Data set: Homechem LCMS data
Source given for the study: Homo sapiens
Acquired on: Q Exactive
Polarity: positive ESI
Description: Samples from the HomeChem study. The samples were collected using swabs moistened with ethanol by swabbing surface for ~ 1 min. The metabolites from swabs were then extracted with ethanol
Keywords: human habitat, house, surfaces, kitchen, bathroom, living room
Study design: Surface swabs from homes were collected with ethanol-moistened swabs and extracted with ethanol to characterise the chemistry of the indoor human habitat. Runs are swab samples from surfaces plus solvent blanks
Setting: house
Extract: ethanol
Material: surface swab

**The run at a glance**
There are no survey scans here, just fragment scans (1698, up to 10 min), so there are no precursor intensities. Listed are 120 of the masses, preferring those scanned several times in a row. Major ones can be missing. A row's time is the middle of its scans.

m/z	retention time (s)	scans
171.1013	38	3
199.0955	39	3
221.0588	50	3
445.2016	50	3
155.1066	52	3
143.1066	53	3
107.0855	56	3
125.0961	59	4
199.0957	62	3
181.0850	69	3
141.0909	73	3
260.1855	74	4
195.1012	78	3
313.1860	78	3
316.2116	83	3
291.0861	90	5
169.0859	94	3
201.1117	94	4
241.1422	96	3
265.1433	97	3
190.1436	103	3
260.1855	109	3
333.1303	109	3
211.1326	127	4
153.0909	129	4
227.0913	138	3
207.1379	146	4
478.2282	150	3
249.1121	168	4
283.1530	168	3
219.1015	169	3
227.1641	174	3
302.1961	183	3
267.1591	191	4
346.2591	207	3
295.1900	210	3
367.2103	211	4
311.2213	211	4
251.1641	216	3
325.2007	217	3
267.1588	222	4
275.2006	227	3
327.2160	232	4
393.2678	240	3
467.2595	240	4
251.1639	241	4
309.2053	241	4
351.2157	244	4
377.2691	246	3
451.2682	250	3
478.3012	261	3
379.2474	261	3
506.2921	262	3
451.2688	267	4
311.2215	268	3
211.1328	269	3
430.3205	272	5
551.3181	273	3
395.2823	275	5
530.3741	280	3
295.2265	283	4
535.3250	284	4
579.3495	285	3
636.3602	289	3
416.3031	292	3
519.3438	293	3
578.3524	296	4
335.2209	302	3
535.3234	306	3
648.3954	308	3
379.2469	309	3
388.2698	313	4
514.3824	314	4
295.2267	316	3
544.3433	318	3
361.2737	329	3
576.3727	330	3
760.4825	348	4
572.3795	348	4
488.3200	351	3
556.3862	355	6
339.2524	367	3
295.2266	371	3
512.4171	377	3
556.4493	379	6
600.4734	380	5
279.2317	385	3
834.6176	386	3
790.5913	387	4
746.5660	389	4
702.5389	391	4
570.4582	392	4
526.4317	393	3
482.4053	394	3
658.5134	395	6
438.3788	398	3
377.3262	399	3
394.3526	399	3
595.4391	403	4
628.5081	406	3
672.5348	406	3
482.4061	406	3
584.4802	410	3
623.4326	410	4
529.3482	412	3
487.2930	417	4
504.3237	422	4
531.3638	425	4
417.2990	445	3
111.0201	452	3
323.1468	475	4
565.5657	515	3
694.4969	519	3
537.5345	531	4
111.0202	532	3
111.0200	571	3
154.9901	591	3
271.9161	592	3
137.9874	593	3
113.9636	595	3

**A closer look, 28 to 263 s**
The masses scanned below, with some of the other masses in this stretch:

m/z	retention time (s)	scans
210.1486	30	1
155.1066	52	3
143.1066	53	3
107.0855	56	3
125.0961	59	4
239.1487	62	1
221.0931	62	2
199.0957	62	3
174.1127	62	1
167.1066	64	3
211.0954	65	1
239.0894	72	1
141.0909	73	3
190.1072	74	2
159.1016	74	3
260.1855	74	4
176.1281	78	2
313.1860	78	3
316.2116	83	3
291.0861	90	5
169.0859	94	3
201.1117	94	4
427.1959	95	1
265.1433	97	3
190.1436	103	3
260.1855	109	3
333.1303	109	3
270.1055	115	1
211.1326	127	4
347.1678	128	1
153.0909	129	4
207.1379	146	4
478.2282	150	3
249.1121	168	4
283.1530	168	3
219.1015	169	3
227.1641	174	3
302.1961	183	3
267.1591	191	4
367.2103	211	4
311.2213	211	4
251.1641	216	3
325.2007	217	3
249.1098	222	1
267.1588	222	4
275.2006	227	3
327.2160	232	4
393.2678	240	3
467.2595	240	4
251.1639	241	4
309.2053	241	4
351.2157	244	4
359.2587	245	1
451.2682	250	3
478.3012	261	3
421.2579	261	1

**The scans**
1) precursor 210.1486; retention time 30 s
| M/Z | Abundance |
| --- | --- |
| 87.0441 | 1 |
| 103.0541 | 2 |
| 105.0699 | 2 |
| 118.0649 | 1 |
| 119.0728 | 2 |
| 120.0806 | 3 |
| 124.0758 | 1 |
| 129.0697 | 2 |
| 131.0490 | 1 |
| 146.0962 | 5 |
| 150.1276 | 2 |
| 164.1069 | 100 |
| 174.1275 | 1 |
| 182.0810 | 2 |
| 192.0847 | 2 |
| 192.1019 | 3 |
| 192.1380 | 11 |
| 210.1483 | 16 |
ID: Ion formula probably C12H20NO2+. This ion alone may not settle the call.
Annotated peaks: 146.0962 C10H12N+; 164.1069 C10H14NO+; 192.1380 C12H18NO+; 210.1483 precursor

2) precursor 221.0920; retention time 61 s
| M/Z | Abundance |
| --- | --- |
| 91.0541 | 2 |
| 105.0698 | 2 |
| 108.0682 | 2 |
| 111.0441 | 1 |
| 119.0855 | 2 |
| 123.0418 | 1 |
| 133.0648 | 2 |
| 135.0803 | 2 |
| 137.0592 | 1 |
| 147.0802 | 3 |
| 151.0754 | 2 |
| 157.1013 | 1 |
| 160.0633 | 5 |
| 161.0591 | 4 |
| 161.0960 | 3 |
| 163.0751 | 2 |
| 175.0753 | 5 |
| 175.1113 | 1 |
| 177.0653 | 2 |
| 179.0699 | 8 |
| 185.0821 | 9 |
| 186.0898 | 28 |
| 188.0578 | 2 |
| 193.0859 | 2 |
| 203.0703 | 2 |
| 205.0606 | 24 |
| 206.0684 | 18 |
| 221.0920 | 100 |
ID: Ion formula probably C11H13N2O3+. The call may need more than this one scan.
Annotated peaks: 91.0541 C7H7+; 105.0698 C8H9+; 111.0441 C6H7O2+; 119.0855 C9H11+; 133.0648 C9H9O+; 137.0592 C8H9O2+; 147.0802 C10H11O+; 151.0754 C9H11O2+; 160.0633 C9H8N2O+•; 161.0591 C10H9O2+; 163.0751 C10H11O2+; 177.0653 C9H9N2O2+; 179.0699 C10H11O3+; 205.0606 C10H9N2O3+; 206.0684 C10H10N2O3+•; 221.0920 precursor

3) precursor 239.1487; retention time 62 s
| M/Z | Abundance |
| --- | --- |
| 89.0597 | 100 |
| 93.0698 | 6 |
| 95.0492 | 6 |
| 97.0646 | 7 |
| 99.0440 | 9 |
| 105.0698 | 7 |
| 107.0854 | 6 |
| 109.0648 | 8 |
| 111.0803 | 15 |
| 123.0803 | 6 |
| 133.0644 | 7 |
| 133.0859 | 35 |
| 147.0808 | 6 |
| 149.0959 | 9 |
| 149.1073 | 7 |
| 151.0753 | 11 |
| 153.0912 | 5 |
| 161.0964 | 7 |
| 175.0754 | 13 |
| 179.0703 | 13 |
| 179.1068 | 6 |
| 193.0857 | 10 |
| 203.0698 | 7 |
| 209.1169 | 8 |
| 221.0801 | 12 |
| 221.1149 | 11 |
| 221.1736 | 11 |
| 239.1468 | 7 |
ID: C10H23O6+; most likely C10H22O6 as [M+H]+. No structure assigned.
Chance of each structure for C10H22O6 [M+H]+: 43% pentaethylene glycol, OCCOCCOCCOCCOCCO; 57% something else
Annotated peaks: 89.0597 C4H9O2+; 93.0698 C7H9+; 95.0492 C6H7O+; 97.0646 C6H9O+; 99.0440 C5H7O2+; 105.0698 C8H9+; 107.0854 C8H11+; 109.0648 C7H9O+; 111.0803 C7H11O+; 149.0959 C10H13O+; 151.0753 C9H11O2+; 153.0912 C9H13O2+; 239.1468 precursor

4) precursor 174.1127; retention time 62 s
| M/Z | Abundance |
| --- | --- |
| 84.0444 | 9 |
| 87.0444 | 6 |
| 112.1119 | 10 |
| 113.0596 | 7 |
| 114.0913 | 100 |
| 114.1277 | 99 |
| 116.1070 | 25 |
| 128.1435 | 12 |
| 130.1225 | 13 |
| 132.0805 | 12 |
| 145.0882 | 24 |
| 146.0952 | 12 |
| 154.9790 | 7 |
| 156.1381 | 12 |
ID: C8H16NO3+; most likely C8H15NO3 as [M+H]+. No structure assigned.
Chance of each structure for C8H15NO3 [M+H]+: 7% CC(=O)CC(C)NC(C)C(=O)O; 4% 6-Acetamidohexanoic acid, CC(=O)NCCCCCC(=O)O; 89% something else
Annotated peaks: 84.0444 C4H6NO+; 87.0444 C4H7O2+; 112.1119 C7H14N+; 113.0596 C6H9O2+; 114.0913 C6H12NO+; 116.1070 C6H14NO+; 130.1225 C7H16NO+

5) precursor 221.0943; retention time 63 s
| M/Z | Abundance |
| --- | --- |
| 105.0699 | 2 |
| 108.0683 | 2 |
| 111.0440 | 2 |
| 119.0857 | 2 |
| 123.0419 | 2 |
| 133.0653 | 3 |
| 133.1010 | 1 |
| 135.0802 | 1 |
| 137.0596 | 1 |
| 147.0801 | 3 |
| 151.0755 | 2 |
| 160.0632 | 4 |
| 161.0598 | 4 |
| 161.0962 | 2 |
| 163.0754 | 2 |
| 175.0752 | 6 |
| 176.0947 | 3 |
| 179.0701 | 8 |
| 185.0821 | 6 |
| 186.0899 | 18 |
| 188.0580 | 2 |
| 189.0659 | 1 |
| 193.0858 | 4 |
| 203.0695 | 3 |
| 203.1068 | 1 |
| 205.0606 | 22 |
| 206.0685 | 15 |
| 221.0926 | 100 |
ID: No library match. No confident formula. By mass alone: 119.0857 C9H11+, 105.0699 C8H9+.

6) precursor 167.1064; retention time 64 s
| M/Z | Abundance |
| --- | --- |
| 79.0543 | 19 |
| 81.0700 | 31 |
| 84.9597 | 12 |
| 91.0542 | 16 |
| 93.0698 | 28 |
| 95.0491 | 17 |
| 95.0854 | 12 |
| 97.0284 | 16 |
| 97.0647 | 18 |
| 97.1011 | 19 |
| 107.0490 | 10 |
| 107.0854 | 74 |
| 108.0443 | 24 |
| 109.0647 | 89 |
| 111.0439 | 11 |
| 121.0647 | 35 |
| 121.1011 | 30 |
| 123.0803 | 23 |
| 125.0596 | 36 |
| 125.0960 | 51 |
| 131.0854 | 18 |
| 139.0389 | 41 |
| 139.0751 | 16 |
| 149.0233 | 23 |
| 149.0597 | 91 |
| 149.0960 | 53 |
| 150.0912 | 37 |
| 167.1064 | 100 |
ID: C10H15O2+; most likely C10H14O2 as [M+H]+. No structure assigned.
Annotated peaks: 79.0543 C6H7+; 81.0700 C6H9+; 91.0542 C7H7+; 93.0698 C7H9+; 95.0491 C6H7O+; 95.0854 C7H11+; 97.0284 C5H5O2+; 97.0647 C6H9O+; 97.1011 C7H13+; 107.0490 C7H7O+; 107.0854 C8H11+; 109.0647 C7H9O+; 111.0439 C6H7O2+; 121.0647 C8H9O+; 125.0596 C7H9O2+; 131.0854 C10H11+; 139.0751 C8H11O2+; 149.0960 C10H13O+; 167.1064 precursor

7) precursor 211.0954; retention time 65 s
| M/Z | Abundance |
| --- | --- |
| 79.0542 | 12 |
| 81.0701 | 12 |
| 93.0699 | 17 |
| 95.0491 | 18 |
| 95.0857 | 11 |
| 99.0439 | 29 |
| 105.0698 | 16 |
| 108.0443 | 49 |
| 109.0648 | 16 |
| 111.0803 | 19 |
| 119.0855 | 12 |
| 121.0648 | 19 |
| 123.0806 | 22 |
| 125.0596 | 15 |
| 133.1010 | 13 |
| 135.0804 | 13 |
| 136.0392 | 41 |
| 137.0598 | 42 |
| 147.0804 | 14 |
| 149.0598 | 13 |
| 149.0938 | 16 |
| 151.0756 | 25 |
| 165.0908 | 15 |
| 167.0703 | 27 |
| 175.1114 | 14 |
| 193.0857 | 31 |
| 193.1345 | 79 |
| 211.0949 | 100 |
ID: Ion formula probably C11H15O4+. A better scan would help confirm this.
Annotated peaks: 79.0542 C6H7+; 81.0701 C6H9+; 93.0699 C7H9+; 95.0491 C6H7O+; 95.0857 C7H11+; 99.0439 C5H7O2+; 105.0698 C8H9+; 109.0648 C7H9O+; 111.0803 C7H11O+; 119.0855 C9H11+; 121.0648 C8H9O+; 125.0596 C7H9O2+; 137.0598 C8H9O2+; 147.0804 C10H11O+; 149.0598 C9H9O2+; 151.0756 C9H11O2+; 165.0908 C10H13O2+; 167.0703 C9H11O3+; 193.0857 C11H13O3+; 211.0949 precursor

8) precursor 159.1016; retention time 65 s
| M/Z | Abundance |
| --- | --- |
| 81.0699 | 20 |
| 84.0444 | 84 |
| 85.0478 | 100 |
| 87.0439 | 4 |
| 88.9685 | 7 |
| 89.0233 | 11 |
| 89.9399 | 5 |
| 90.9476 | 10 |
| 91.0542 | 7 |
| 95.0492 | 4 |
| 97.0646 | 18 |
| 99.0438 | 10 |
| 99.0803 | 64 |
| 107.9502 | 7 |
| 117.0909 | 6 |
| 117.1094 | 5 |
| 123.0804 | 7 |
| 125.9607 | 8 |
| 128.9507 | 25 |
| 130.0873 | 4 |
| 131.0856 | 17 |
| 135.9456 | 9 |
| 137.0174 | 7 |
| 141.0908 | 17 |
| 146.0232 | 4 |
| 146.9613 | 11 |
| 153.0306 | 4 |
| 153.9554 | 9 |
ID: C8H15O3+; most likely C8H14O3 as [M+H]+. No structure assigned. Much of the strong signal is not assigned to this ion.

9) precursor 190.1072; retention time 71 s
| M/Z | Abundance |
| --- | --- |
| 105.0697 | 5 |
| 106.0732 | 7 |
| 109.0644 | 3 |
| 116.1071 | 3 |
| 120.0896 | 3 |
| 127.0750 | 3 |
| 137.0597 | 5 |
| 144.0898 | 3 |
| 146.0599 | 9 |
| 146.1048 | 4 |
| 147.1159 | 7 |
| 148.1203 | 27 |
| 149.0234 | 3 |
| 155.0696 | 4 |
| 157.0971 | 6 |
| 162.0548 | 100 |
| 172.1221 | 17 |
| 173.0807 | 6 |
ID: Ion formula probably C8H16NO4+. A better scan would help confirm this.

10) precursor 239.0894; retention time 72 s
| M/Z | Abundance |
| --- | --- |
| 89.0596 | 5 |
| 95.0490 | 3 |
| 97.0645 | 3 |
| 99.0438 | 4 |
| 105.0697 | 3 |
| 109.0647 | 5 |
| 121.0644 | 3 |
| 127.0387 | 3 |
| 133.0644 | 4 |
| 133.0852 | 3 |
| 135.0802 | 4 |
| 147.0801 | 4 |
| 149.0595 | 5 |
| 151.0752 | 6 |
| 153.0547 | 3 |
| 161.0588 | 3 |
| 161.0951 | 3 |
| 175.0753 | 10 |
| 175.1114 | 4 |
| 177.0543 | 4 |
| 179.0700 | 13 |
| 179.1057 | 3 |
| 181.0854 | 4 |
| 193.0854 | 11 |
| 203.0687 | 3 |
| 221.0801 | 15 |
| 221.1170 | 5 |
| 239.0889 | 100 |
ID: C10H16NaO5+; most likely C10H16O5 as [M+Na]+. No structure assigned. A better scan would help confirm this.
Annotated peaks: 89.0596 C4H9O2+; 95.0490 C6H7O+; 97.0645 C6H9O+; 99.0438 C5H7O2+; 105.0697 C8H9+; 109.0647 C7H9O+; 121.0644 C8H9O+; 127.0387 C6H7O3+; 133.0644 C9H9O+; 147.0801 C10H11O+; 149.0595 C9H9O2+; 151.0752 C9H11O2+; 153.0547 C8H9O3+; 161.0588 C10H9O2+; 179.0700 C10H11O3+; 181.0854 C10H13O3+; 239.0889 precursor

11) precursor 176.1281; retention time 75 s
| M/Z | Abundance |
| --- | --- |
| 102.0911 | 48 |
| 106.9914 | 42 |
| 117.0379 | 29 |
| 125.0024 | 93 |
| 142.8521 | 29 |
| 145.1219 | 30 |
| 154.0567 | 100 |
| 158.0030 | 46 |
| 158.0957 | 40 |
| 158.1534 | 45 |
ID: Ion formula probably C8H18NO3+.

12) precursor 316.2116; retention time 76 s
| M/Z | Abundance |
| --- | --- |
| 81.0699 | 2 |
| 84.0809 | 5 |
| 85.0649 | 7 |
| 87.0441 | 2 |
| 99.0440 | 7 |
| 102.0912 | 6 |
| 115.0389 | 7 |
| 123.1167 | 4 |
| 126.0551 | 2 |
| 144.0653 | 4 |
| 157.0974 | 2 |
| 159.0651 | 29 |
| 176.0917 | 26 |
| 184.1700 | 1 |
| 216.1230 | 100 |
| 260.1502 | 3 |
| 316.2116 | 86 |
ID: [M+H]+ of C16H29NO5; best candidate, uncertain: COC(=O)CCC(=O)OCCN1C(C)(C)CC(O)CC1(C)C.
Chance of each structure for C16H29NO5 [M+H]+: 66% COC(=O)CCC(=O)OCCN1C(C)(C)CC(O)CC1(C)C; 6% C=C(CC(=O)OC)OOCCN1C(C)(C)CC(O)CC1(C)C; 3% COC(=O)CCC(=O)OCCN1C(C)(C)CCC(O)C1(C)C; 25% something else
Annotated peaks: 84.0809 C5H10N+; 85.0649 C5H9O+; 99.0440 C5H7O2+; 102.0912 C5H12NO+; 115.0389 C5H7O3+; 144.0653 C6H10NO3+; 159.0651 C7H11O4+; 176.0917 C7H14NO4+; 216.1230 C10H18NO4+; 316.2116 precursor

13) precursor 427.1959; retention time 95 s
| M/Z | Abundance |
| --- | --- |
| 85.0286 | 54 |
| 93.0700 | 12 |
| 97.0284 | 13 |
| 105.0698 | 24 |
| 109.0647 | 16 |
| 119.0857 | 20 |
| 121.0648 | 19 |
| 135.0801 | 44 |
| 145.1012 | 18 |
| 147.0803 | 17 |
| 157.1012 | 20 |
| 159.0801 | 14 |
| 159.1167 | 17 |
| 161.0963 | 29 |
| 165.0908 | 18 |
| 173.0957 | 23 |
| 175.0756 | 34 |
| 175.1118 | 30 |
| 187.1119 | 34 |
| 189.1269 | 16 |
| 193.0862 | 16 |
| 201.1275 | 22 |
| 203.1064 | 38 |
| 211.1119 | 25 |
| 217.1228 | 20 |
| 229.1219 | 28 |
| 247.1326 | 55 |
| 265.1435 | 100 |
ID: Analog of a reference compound (CC1=C2CC(O)(C(C)(C)O)C(OC3OC(CO)C(O)C(O)C3O)CC(C)C2CC1=O); mass difference -4.0313, -H4. Likely C21H30O9, observed as [M+H]+. The link is tentative.
Annotated peaks: 85.0286 C4H5O2+; 105.0698 C8H9+; 109.0647 C7H9O+; 119.0857 C9H11+; 145.1012 C11H13+; 147.0803 C10H11O+; 157.1012 C12H13+; 159.0801 C11H11O+; 159.1167 C12H15+; 161.0963 C11H13O+; 165.0908 C10H13O2+; 173.0957 C12H13O+; 175.0756 C11H11O2+; 175.1118 C12H15O+; 187.1119 C13H15O+; 189.1269 C13H17O+; 201.1275 C14H17O+; 203.1064 C13H15O2+; 211.1119 C15H15O+; 229.1219 C15H17O2+; 247.1326 C15H19O3+; 265.1435 C15H21O4+

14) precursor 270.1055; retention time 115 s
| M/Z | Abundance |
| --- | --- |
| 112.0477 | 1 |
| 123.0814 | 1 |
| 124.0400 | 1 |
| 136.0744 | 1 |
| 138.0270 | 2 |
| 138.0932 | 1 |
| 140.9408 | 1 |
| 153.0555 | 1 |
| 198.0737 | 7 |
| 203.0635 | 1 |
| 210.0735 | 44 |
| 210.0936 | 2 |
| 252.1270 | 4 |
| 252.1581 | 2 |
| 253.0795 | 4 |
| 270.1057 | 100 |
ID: C9H17N3NaO5+; most likely C9H17N3O5 as [M+Na]+. No structure assigned.
Annotated peaks: 138.0270 C3H5N3NaO2+; 198.0737 C7H13NNaO4+; 210.0735 C8H13NNaO4+; 253.0795 C9H14N2NaO5+; 270.1057 precursor

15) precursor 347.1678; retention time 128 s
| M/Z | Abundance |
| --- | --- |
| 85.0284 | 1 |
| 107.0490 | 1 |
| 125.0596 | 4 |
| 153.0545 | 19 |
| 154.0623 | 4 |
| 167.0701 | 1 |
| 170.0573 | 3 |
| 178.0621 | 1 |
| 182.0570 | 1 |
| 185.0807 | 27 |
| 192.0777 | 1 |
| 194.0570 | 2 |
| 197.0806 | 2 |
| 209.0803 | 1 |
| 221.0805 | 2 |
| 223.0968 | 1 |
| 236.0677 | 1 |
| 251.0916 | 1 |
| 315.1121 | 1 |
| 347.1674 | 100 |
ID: Ion formula probably C14H28NaO8+. This ion alone may not settle the call.
Annotated peaks: 125.0596 C7H9O2+; 153.0545 C8H9O3+; 154.0623 C8H10O3+•; 170.0573 C8H10O4+•; 185.0807 C9H13O4+; 209.0803 C11H13O4+; 347.1674 precursor

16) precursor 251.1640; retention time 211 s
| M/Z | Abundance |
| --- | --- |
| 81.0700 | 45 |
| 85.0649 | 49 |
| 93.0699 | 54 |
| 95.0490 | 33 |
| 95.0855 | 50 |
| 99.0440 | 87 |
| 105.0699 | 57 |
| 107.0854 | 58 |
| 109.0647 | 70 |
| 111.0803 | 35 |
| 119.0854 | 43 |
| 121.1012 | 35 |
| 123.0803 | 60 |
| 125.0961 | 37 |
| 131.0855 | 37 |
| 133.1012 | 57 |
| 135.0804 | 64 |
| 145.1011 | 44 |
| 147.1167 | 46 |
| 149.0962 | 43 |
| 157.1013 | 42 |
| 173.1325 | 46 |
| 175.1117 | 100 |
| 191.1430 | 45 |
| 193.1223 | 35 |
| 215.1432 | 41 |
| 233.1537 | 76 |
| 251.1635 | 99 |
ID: Level 3: related to the [M+H]+ ion of Rupestonic acid, C=C(C(=O)O)C1CCC(C)C2CC(=O)C(C)=C2C1, with +H2 (+2.0157 Da). That gives C15H22O3 ([M+H]+). The link is tentative.
Annotated peaks: 81.0700 C6H9+; 85.0649 C5H9O+; 93.0699 C7H9+; 95.0490 C6H7O+; 95.0855 C7H11+; 105.0699 C8H9+; 107.0854 C8H11+; 109.0647 C7H9O+; 111.0803 C7H11O+; 119.0854 C9H11+; 131.0855 C10H11+; 145.1011 C11H13+; 147.1167 C11H15+; 149.0962 C10H13O+; 157.1013 C12H13+; 173.1325 C13H17+; 175.1117 C12H15O+; 191.1430 C13H19O+; 215.1432 C15H19O+; 233.1537 C15H21O2+; 251.1635 precursor

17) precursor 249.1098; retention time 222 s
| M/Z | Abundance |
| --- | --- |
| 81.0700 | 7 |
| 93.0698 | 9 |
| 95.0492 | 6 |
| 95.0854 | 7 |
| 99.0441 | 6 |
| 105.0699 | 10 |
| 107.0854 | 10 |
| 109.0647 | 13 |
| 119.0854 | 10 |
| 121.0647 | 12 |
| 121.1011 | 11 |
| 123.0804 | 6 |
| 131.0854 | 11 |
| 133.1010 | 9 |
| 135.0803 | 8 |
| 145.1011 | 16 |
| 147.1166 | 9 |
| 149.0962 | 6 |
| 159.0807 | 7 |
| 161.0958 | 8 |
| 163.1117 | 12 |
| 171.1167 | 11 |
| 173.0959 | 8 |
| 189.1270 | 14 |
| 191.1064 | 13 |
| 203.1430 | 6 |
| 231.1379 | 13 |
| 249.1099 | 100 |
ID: C12H18NaO4+; most likely C12H18O4 as [M+Na]+. No structure assigned. This ion alone may not settle the call.
Annotated peaks: 81.0700 C6H9+; 93.0698 C7H9+; 95.0492 C6H7O+; 95.0854 C7H11+; 99.0441 C5H7O2+; 105.0699 C8H9+; 107.0854 C8H11+; 109.0647 C7H9O+; 119.0854 C9H11+; 121.0647 C8H9O+; 131.0854 C10H11+; 145.1011 C11H13+; 147.1166 C11H15+; 149.0962 C10H13O+; 159.0807 C11H11O+; 161.0958 C11H13O+; 163.1117 C11H15O+; 173.0959 C12H13O+; 191.1064 C12H15O2+; 249.1099 precursor

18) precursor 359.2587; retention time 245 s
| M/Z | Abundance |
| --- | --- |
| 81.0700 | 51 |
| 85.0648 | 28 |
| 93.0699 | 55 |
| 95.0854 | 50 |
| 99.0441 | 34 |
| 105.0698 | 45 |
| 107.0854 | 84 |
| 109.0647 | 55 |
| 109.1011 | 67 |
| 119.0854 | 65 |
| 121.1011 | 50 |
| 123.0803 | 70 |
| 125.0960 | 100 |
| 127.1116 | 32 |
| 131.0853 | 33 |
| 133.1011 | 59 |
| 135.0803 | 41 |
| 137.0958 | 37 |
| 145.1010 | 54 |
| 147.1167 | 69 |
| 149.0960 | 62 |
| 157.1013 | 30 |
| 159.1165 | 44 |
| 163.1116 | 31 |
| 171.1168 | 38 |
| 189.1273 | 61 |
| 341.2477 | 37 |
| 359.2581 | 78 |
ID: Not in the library, but it fragments like Medrogestone (CC(=O)C1(C)CCC2C3=CC(C)=C4CC(=O)CCC4(C)C3CCC21C) offset by +18.0106 = +H2O. That gives C23H35O3+. The scaffold is a hypothesis.
Annotated peaks: 81.0700 C6H9+; 85.0648 C5H9O+; 93.0699 C7H9+; 95.0854 C7H11+; 105.0698 C8H9+; 107.0854 C8H11+; 109.0647 C7H9O+; 109.1011 C8H13+; 119.0854 C9H11+; 127.1116 C8H15O+; 131.0853 C10H11+; 137.0958 C9H13O+; 145.1010 C11H13+; 147.1167 C11H15+; 149.0960 C10H13O+; 157.1013 C12H13+; 159.1165 C12H15+; 163.1116 C11H15O+; 171.1168 C13H15+; 189.1273 C13H17O+; 341.2477 C23H33O2+; 359.2581 precursor

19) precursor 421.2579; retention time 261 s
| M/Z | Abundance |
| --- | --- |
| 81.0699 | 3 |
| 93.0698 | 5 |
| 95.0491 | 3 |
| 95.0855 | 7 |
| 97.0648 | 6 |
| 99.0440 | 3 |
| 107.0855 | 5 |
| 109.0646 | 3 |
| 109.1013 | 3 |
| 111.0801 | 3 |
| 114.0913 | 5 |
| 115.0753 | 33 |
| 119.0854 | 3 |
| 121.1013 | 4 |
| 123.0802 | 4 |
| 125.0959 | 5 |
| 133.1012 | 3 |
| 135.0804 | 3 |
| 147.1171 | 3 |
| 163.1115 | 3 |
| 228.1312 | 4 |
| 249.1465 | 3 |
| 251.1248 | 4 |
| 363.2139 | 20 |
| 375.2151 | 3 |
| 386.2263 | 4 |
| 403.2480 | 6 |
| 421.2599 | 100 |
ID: Ion formula C24H37O6+; adduct and structure open. This ion alone may not settle the call.
Annotated peaks: 81.0699 C6H9+; 93.0698 C7H9+; 95.0491 C6H7O+; 95.0855 C7H11+; 97.0648 C6H9O+; 99.0440 C5H7O2+; 107.0855 C8H11+; 109.0646 C7H9O+; 109.1013 C8H13+; 111.0801 C7H11O+; 115.0753 C6H11O2+; 119.0854 C9H11+; 147.1171 C11H15+; 163.1115 C11H15O+; 375.2151 C22H31O5+; 403.2480 C24H35O5+; 421.2599 precursor

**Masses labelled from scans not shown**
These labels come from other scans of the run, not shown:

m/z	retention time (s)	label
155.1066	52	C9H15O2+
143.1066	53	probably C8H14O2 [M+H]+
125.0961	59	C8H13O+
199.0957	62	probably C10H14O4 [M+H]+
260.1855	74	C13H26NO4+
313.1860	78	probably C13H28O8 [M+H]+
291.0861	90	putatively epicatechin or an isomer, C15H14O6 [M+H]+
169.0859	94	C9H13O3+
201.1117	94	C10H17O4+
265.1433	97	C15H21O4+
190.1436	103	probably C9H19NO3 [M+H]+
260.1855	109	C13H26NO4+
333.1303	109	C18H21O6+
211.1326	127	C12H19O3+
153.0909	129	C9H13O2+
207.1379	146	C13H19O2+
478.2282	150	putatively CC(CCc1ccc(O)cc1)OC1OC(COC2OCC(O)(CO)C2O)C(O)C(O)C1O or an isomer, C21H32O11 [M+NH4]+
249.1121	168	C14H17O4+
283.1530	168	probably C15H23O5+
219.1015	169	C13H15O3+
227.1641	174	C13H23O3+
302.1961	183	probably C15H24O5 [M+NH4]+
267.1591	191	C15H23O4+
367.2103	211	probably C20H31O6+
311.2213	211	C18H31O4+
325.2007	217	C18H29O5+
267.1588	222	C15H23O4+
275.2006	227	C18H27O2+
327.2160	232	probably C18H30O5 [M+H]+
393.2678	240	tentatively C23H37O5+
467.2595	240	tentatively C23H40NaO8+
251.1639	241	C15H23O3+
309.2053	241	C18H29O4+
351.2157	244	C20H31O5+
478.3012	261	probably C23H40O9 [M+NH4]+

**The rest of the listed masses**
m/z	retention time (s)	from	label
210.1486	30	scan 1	tentatively C12H20NO2+
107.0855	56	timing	probably [M+H-2H2O]+ of the molecule that gives 143.1066 (C8H14O2)
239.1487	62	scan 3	probably C10H22O6 [M+H]+
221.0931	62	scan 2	tentatively C11H13N2O3+
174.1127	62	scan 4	probably C8H15NO3 [M+H]+
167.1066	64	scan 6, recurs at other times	probably C10H14O2 [M+H]+ (perhaps background, or a peak's tail)
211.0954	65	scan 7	tentatively C11H15O4+
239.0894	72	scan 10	probably C10H16O5 [M+Na]+
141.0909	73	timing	probably [M+H-H2O]+ of the molecule that gives 159.1016 (C8H14O3)
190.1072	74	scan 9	tentatively C8H16NO4+
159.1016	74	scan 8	probably C8H14O3 [M+H]+ (the spectrum may be mixed)
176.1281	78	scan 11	tentatively C8H18NO3+
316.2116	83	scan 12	tentatively COC(=O)CCC(=O)OCCN1C(C)(C)CC(O)CC1(C)C, C16H29NO5 [M+H]+, usually a lab contaminant
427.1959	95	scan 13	probably C21H30O9 [M+H]+
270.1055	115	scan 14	probably C9H17N3O5 [M+Na]+
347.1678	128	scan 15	tentatively C14H28NaO8+
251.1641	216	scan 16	probably C15H22O3 [M+H]+
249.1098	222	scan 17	probably C12H18O4 [M+Na]+
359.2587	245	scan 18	C23H35O3+
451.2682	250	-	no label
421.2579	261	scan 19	probably C24H37O6+

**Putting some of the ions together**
- At 53 s, 2 masses probably come from one molecule, C8H14O2: 143.1066 [M+H]+ and 107.0855 [M+H-2H2O]+.
- At 74 s, 2 masses probably come from one molecule, C8H14O3: 159.1016 [M+H]+ and 141.0909 [M+H-H2O]+.